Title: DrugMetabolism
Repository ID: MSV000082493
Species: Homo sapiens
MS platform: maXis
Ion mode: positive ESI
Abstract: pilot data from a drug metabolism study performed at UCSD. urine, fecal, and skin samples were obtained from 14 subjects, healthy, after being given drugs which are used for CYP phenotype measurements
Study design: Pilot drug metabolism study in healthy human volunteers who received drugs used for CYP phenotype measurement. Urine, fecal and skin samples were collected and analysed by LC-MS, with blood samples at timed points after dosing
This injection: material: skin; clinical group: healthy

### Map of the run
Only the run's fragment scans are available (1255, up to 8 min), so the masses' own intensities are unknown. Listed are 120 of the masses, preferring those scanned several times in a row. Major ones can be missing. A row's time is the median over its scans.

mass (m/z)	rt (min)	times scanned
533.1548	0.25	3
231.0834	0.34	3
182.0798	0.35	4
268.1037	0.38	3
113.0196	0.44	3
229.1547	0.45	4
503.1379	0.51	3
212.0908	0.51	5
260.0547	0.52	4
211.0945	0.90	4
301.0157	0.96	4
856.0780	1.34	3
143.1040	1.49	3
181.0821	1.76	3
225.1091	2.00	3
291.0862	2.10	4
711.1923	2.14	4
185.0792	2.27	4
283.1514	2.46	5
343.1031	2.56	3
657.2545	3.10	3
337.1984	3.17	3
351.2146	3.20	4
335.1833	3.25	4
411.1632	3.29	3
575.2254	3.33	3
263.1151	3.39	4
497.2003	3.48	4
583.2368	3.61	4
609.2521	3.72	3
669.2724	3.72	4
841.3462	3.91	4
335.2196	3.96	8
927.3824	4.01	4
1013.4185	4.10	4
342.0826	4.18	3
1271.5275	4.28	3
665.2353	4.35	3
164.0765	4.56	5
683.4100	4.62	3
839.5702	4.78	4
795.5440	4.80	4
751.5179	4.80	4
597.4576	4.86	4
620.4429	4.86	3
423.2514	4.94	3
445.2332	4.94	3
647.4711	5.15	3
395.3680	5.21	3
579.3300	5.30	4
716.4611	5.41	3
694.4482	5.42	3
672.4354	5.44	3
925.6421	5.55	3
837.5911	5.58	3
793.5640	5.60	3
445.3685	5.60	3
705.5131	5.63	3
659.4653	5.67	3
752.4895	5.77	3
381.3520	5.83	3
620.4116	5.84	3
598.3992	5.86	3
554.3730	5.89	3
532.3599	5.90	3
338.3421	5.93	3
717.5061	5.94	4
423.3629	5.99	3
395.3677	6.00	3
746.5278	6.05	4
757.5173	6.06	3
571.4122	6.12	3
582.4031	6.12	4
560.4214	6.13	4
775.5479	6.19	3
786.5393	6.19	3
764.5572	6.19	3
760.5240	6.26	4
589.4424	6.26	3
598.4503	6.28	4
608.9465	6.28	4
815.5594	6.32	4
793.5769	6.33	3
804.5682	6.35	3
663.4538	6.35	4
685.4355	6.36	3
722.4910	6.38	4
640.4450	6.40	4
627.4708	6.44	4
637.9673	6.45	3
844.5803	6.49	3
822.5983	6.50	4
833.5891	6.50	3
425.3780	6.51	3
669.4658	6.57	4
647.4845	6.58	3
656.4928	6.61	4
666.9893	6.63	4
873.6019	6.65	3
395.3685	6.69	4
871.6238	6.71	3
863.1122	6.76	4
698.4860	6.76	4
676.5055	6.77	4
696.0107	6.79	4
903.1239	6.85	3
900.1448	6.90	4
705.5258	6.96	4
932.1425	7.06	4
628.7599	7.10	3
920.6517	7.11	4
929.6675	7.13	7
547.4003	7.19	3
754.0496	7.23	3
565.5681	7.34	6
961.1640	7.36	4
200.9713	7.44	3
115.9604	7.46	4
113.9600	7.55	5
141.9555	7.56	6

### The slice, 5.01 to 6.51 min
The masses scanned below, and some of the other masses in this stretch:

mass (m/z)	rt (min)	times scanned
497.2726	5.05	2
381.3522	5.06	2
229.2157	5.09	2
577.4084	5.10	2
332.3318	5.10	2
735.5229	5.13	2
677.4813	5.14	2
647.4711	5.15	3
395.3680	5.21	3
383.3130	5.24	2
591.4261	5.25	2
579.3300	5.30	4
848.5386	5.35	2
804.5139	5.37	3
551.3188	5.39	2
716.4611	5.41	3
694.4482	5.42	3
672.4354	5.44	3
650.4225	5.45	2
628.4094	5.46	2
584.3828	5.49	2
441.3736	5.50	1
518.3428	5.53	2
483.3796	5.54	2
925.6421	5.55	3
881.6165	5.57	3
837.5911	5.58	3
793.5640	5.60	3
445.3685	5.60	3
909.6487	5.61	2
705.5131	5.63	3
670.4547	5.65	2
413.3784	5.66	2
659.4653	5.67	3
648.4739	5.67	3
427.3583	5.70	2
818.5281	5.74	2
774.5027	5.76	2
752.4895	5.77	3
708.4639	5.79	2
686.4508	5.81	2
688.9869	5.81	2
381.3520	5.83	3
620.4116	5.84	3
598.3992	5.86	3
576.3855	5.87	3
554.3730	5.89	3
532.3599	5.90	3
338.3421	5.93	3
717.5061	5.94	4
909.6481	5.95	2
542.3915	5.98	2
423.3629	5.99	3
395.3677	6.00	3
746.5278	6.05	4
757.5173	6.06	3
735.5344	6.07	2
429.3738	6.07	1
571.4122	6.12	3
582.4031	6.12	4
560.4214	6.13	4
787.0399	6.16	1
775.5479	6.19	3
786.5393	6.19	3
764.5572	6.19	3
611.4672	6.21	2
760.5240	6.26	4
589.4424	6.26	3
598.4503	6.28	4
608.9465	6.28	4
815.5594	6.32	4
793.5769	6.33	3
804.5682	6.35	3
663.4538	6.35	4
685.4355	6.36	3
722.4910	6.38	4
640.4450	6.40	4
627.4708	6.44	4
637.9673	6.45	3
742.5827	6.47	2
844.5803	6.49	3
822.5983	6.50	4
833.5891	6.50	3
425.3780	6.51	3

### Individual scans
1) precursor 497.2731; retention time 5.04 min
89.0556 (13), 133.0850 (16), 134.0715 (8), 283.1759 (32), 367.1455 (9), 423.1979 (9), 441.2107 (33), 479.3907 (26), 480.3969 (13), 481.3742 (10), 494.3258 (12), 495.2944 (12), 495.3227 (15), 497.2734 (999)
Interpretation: Composition C24H42NaO9+; not identified further. Another ion of the same compound would help confirm this.

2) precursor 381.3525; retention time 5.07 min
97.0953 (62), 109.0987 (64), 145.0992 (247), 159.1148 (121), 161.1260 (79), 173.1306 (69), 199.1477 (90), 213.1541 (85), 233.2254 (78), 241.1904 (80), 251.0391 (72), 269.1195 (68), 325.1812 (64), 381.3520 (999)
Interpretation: Tentative composition C28H45+. This scan alone may not settle the call.

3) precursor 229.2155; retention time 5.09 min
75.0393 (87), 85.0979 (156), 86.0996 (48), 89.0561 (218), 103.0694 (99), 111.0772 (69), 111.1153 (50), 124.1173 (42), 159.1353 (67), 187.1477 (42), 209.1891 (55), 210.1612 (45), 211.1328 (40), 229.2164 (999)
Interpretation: Composition C14H29O2+; not identified further. This scan alone may not settle the call.

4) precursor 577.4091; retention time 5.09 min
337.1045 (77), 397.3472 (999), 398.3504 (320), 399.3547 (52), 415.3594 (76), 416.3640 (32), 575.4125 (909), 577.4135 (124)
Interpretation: Tentative composition C34H57O7+. This scan alone may not settle the call.

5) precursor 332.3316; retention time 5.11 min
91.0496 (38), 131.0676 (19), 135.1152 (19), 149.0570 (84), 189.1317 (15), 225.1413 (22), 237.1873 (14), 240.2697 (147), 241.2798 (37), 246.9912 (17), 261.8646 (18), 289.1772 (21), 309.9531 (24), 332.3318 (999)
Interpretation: Benzyl-dimethyl-tetradecylammonium, CCCCCCCCCCCCCC[N+](C)(C)Cc1ccccc1 or a close isomer (C23H42N, [M]+).

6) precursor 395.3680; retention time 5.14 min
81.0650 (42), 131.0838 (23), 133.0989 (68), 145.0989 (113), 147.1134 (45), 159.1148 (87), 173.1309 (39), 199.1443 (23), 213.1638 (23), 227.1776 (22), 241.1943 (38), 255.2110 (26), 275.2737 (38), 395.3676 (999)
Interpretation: Tentative composition C29H47+. Confidence 0.88.
Candidates, with the chance of each:
19% Ikshusterol, CCC(CCC(C)C1CCC2C3C(O)C=C4CC(O)CCC4(C)C3CCC12C)C(C)C as [M+H-2H2O]+
4% Stigmast-4-ene-3,6-diol, CCC(CCC(C)C1CCC2C3CC(O)C4=CC(O)CCC4(C)C3CCC12C)C(C)C as [M+H-2H2O]+
4% CCC(CCC(C)C1CCC2C3C=CC4=CC=CCC4(C)C3CCC12C)C(C)C as [M+H]+
73% not listed
Fragment ions:
131.0838 C10H11+
133.0989 C10H13+
145.0989 C11H13+
159.1148 C12H15+
173.1309 C13H17+
213.1638 C16H21+
227.1776 C17H23+
241.1943 C18H25+
255.2110 C19H27+
275.2737 C20H35+
395.3676 precursor

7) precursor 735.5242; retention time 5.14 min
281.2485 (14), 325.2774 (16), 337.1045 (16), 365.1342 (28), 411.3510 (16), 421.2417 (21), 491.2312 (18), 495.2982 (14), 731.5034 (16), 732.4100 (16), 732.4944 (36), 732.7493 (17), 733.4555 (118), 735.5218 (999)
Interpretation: Tentative composition C37H76NaO12+. Another ion of the same compound would help confirm this.

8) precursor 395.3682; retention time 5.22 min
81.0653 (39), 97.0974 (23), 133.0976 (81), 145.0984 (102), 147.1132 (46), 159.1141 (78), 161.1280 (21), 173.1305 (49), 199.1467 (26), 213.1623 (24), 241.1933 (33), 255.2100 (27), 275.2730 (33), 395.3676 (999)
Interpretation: Tentative composition C29H47+. This scan alone may not settle the call.

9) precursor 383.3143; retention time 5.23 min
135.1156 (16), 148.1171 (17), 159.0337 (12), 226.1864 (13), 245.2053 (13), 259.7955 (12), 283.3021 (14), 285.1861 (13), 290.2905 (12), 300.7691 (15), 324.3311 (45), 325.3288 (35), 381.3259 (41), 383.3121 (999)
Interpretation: Tentative composition C23H43O4+. This scan alone may not settle the call.

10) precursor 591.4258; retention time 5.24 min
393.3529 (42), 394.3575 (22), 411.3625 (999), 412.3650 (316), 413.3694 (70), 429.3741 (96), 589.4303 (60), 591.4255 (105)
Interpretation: Likely formula C35H58O7 ([M+H]+, ion C35H59O7+). Confidence 0.95.
Candidates for C35H58O7 [M+H]+, with the chance of each:
47% CCC(CCC(C)C1CCC2C3C(=O)C=C4CC(OC5OC(CO)C(O)C(O)C5O)CCC4(C)C3CCC12C)C(C)C
53% not listed
Fragment ions:
393.3529 C29H45+
411.3625 C29H47O+
429.3741 C29H49O2+
591.4255 precursor

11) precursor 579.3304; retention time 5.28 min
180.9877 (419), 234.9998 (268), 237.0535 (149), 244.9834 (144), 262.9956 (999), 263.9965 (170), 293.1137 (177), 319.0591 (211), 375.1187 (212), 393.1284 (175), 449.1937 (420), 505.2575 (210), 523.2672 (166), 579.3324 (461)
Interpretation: Likely formula C28H51O10P ([M+H]+, ion C28H52O10P+). Another ion of the same compound would help confirm this. Confidence 0.75.
Fragment ions:
180.9877 C4H6O6P+
244.9834 C8H6O7P+
393.1284 C16H26O9P+
449.1937 C20H34O9P+
505.2575 C24H42O9P+ (loss of C4H10O)
523.2672 C24H44O10P+ (loss of C4H8)
579.3324 precursor

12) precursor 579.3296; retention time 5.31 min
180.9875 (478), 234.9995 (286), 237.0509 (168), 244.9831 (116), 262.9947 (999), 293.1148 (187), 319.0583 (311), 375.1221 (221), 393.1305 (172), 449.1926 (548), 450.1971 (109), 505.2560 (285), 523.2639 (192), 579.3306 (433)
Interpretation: Tentative composition C28H52O10P+. Confidence 0.67.
Fragment ions:
180.9875 C4H6O6P+
237.0509 C8H14O6P+
244.9831 C8H6O7P+
393.1305 C16H26O9P+
449.1926 C20H34O9P+
505.2560 C24H42O9P+ (loss of C4H10O)
523.2639 C24H44O10P+ (loss of C4H8)
579.3306 precursor

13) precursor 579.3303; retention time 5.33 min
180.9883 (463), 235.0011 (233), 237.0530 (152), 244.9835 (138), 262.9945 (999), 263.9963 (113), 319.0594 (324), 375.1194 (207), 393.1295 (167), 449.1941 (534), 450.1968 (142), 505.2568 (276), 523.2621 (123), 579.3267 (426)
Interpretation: Tentative composition C28H52O10P+. Confidence 0.67.
Fragment ions:
180.9883 C4H6O6P+
244.9835 C8H6O7P+
393.1295 C16H26O9P+
449.1941 C20H34O9P+
505.2568 C24H42O9P+ (loss of C4H10O)
523.2621 C24H44O10P+ (loss of C4H8)
579.3267 precursor

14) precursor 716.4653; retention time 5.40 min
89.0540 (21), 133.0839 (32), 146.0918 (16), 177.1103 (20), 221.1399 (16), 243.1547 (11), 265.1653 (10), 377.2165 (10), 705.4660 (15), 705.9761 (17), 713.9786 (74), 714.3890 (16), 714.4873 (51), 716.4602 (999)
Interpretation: Tentative composition C34H70NO12S+. This scan alone may not settle the call.

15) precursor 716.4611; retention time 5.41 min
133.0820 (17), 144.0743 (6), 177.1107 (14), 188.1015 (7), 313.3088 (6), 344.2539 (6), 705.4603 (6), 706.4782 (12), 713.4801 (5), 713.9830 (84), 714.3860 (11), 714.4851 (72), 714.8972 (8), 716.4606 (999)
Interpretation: Tentative composition C34H70NO12S+. This scan alone may not settle the call.

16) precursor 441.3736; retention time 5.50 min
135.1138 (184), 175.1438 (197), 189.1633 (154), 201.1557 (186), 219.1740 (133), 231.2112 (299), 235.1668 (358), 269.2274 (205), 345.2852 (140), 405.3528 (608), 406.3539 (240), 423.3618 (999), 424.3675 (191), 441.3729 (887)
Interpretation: Composition C30H49O2+; not identified further. Confidence 1.00.
Fragment ions:
189.1633 C14H21+
219.1740 C15H23O+
231.2112 C17H27+
235.1668 C15H23O2+
269.2274 C20H29+
405.3528 C30H45+ (loss of 2 H2O)
423.3618 C30H47O+ (loss of H2O)
441.3729 precursor

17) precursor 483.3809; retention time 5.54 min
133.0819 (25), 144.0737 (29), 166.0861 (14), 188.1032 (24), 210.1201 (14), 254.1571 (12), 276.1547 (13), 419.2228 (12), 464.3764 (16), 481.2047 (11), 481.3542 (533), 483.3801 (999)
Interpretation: Tentative composition C30H52NaO3+. This scan alone may not settle the call.

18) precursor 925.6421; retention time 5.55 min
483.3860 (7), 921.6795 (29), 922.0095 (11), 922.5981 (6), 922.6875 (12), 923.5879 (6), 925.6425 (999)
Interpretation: Tentative composition C46H94NaO16+. Another ion of the same compound would help confirm this.

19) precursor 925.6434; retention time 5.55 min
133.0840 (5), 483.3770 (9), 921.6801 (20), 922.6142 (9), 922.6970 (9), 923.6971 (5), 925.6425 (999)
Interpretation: Tentative composition C46H94NaO16+. Another ion of the same compound would help confirm this.

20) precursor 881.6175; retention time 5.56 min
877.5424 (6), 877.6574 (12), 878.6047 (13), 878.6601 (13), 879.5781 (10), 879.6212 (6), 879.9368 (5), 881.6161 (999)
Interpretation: Tentative composition C44H90NaO15+. Another ion of the same compound would help confirm this.

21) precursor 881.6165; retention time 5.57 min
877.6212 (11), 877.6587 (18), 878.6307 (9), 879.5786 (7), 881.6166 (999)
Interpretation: Composition C44H90NaO15+; not identified further. Another ion of the same compound would help confirm this.

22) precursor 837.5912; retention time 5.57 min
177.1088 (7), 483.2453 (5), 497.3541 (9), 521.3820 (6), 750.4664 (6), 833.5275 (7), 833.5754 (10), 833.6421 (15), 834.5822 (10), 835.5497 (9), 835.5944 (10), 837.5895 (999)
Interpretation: Tentative composition C42H86NaO14+. Another ion of the same compound would help confirm this.

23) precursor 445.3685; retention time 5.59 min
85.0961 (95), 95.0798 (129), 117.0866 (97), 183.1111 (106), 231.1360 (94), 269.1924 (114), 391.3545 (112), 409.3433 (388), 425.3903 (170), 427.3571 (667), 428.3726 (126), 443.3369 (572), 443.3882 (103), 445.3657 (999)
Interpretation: Tentative composition C29H49O3+.

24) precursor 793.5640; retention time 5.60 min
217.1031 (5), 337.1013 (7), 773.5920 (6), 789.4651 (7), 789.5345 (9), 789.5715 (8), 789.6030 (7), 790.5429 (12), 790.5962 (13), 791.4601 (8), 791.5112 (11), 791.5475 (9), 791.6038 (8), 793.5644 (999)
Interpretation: Tentative composition C40H82NaO13+. Another ion of the same compound would help confirm this.

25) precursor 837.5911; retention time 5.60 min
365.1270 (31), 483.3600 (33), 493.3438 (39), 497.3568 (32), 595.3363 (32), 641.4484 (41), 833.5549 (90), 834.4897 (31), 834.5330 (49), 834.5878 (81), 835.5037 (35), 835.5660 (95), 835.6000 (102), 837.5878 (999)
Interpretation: Tentative composition C42H86NaO14+. Another ion of the same compound would help confirm this.

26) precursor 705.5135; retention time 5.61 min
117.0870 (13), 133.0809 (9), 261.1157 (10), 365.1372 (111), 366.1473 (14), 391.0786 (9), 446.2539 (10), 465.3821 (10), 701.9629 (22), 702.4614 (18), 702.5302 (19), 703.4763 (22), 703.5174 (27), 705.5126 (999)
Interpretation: Tentative composition C36H74NaO11+. Another ion of the same compound would help confirm this.

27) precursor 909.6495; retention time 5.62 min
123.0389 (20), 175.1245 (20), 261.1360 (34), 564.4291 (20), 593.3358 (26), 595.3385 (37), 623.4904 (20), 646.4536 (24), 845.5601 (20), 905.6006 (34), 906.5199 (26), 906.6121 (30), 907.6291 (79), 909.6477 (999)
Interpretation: Tentative composition C46H94NaO15+. Another ion of the same compound would help confirm this.

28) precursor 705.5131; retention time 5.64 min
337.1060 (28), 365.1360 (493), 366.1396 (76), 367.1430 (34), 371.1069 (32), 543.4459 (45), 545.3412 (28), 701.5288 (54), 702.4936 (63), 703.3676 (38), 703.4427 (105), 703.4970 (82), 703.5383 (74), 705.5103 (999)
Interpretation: Tentative composition C36H74NaO11+. Another ion of the same compound would help confirm this.

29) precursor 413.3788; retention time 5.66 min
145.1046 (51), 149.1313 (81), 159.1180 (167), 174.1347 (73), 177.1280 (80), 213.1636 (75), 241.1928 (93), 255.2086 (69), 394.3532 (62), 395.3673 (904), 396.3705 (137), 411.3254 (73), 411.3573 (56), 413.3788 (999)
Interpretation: Tentative composition C29H49O+. Confidence 0.81.
Fragment ions:
149.1313 C11H17+
177.1280 C12H17O+
213.1636 C16H21+
241.1928 C18H25+
255.2086 C19H27+
395.3673 C29H47+ (loss of H2O)
413.3788 precursor

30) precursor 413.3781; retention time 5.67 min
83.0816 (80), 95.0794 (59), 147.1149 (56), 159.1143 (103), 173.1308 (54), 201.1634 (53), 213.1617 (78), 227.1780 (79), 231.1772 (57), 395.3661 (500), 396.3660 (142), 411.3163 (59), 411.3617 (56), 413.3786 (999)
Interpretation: Composition C29H49O+; not identified further. Confidence 0.97.
Fragment ions:
147.1149 C11H15+
173.1308 C13H17+
201.1634 C15H21+
213.1617 C16H21+
227.1780 C17H23+
395.3661 C29H47+ (loss of H2O)
413.3786 precursor

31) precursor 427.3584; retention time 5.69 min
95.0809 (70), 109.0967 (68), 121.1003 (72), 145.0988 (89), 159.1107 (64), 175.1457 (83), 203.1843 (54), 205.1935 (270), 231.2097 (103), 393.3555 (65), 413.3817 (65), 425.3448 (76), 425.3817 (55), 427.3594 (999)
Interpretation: Tentative composition C29H47O2+.

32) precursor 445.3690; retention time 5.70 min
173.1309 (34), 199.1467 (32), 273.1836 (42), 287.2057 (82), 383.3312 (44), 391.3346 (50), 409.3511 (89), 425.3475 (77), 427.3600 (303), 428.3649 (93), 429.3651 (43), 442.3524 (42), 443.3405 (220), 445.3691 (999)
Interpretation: Composition C29H49O3+; not identified further. This scan alone may not settle the call.

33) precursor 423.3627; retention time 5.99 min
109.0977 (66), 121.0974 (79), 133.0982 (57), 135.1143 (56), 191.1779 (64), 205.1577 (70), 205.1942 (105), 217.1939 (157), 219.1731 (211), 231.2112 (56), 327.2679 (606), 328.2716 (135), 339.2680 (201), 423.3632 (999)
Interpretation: Tentative composition C30H47O+. Confidence 0.88.
Fragment ions:
191.1779 C14H23+
205.1577 C14H21O+
205.1942 C15H25+
217.1939 C16H25+
219.1731 C15H23O+
231.2112 C17H27+
327.2679 C23H35O+ (loss of C7H12)
339.2680 C24H35O+ (loss of C6H12)
423.3632 precursor

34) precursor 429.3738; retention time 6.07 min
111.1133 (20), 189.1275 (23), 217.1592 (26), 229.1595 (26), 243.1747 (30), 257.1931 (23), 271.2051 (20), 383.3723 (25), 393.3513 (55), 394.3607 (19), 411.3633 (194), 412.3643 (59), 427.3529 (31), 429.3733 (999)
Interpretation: Composition C29H49O2+; not identified further. Confidence 0.90.
Fragment ions:
189.1275 C13H17O+
217.1592 C15H21O+
229.1595 C16H21O+
243.1747 C17H23O+
271.2051 C19H27O+
393.3513 C29H45+ (loss of 2 H2O)
411.3633 C29H47O+ (loss of H2O)
429.3733 precursor

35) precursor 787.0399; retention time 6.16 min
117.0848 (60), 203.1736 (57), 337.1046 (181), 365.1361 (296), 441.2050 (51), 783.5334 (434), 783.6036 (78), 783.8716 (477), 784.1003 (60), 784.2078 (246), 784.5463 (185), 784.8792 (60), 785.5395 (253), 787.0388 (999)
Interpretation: No annotation.

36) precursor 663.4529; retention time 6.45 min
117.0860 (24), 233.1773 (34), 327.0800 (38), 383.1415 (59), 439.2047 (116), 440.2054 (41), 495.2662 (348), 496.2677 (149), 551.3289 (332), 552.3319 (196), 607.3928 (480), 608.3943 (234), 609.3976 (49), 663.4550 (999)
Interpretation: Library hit: Tris(2,4-di-tert-butylphenyl)phosphate; C42H63O4P; [M+H]+; CC(C)(C)c1cc(C(C)(C)C)ccc1OP(=O)(Oc1ccc(C(C)(C)C)cc1C(C)(C)C)Oc1ccc(C(C)(C)C)cc1C(C)(C)C. Regioisomers cannot be ruled out by MS2.
Fragment ions:
383.1415 C22H24O4P+
439.2047 C26H32O4P+
495.2662 C30H40O4P+
551.3289 C34H48O4P+
607.3928 C38H56O4P+ (loss of C4H8)
663.4550 precursor

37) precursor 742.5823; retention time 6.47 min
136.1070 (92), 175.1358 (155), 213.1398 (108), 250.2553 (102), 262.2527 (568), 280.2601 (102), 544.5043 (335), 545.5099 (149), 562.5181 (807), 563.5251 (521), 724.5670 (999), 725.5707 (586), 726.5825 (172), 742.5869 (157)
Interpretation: Likely formula C42H79NO9 ([M+H]+, ion C42H80NO9+). Confidence 0.93.
Fragment ions:
262.2527 C18H32N+
280.2601 C18H34NO+
544.5043 C36H66NO2+
562.5181 C36H68NO3+
724.5670 C42H78NO8+ (loss of H2O)
742.5869 precursor

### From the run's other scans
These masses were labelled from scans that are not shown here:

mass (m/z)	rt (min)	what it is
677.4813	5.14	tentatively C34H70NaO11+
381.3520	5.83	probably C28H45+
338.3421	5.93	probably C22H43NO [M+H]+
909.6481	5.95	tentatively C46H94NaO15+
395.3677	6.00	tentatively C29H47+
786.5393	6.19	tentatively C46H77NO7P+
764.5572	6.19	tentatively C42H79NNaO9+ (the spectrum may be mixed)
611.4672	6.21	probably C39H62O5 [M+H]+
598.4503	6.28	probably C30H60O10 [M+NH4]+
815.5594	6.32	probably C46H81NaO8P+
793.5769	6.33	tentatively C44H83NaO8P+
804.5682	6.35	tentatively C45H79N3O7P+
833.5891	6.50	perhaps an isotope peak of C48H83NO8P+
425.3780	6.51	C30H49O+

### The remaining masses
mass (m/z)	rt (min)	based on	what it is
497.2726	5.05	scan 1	probably C24H42NaO9+
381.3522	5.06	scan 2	tentatively C28H45+
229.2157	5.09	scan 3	probably C14H29O2+
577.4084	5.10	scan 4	tentatively C34H57O7+
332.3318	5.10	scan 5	likely Benzyl-dimethyl-tetradecylammonium or an isomer, C23H42N [M]+, usually a lab contaminant
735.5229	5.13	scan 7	tentatively C37H76NaO12+
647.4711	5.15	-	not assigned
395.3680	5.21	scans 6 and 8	tentatively C29H47+
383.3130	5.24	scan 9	tentatively C23H43O4+
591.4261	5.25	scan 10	probably C35H58O7 [M+H]+
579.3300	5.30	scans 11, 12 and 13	probably C28H51O10P [M+H]+
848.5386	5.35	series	probably a PEG-type polymer or detergent, in a series 44.026 Da apart in neutral mass
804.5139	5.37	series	probably a PEG-type polymer or detergent, in a series 44.026 Da apart in neutral mass
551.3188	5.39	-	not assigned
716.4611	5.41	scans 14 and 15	tentatively C34H70NO12S+, in a PEG-type series, so probably a contaminant
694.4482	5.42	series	probably a PEG-type polymer or detergent, in a series 44.026 Da apart in neutral mass
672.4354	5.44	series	probably a PEG-type polymer or detergent, in a series 44.026 Da apart in neutral mass
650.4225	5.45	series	probably a PEG-type polymer or detergent, in a series 44.026 Da apart in neutral mass
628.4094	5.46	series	probably a PEG-type polymer or detergent, in a series 44.026 Da apart in neutral mass
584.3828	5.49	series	probably a PEG-type polymer or detergent, in a series 44.026 Da apart in neutral mass
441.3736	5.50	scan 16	C30H49O2+
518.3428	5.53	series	probably a PEG-type polymer or detergent, in a series 44.026 Da apart in neutral mass
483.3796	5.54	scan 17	tentatively C30H52NaO3+
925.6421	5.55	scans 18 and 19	tentatively C46H94NaO16+
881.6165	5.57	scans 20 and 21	tentatively C44H90NaO15+
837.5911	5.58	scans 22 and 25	tentatively C42H86NaO14+
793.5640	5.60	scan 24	tentatively C40H82NaO13+
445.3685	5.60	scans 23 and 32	tentatively C29H49O3+
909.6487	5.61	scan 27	tentatively C46H94NaO15+
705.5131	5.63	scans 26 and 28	tentatively C36H74NaO11+
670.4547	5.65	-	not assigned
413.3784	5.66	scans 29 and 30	tentatively C29H49O+
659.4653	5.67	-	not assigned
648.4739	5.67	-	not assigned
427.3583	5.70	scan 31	tentatively C29H47O2+
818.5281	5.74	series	probably a PEG-type polymer or detergent, in a series 44.026 Da apart in neutral mass
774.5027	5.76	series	probably a PEG-type polymer or detergent, in a series 44.026 Da apart in neutral mass
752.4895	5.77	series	probably a PEG-type polymer or detergent, in a series 44.026 Da apart in neutral mass
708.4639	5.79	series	probably a PEG-type polymer or detergent, in a series 44.026 Da apart in neutral mass
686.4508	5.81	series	probably a PEG-type polymer or detergent, in a series 44.026 Da apart in neutral mass
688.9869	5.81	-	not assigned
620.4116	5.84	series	probably a PEG-type polymer or detergent, in a series 44.026 Da apart in neutral mass
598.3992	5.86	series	probably a PEG-type polymer or detergent, in a series 44.026 Da apart in neutral mass
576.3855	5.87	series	probably a PEG-type polymer or detergent, in a series 44.026 Da apart in neutral mass
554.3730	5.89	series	probably a PEG-type polymer or detergent, in a series 44.026 Da apart in neutral mass
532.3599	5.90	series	probably a PEG-type polymer or detergent, in a series 44.026 Da apart in neutral mass
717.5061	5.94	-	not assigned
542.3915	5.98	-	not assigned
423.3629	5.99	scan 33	tentatively C30H47O+
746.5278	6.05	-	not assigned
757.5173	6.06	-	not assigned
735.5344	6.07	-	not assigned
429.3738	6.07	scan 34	C29H49O2+
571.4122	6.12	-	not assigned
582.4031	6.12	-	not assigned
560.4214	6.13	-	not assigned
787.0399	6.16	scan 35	not assigned
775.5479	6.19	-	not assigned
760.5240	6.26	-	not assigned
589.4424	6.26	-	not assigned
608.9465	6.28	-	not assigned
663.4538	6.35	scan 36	putatively Tris(2,4-di-tert-butylphenyl)phosphate, C42H63O4P [M+H]+, usually a lab contaminant
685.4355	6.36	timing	probably [M+Na]+ of the molecule that gives 663.4538 (putatively Tris(2,4-di-tert-butylphenyl)phosphate), usually a lab contaminant
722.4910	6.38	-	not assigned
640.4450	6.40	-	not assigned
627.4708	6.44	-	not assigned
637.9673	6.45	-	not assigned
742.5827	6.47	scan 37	probably C42H79NO9 [M+H]+
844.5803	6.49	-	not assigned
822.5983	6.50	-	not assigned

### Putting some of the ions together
- At 6.35 min, 2 masses probably come from one molecule, putatively Tris(2,4-di-tert-butylphenyl)phosphate (C42H63O4P), usually a lab contaminant: 663.4538 [M+H]+ and 685.4355 [M+Na]+.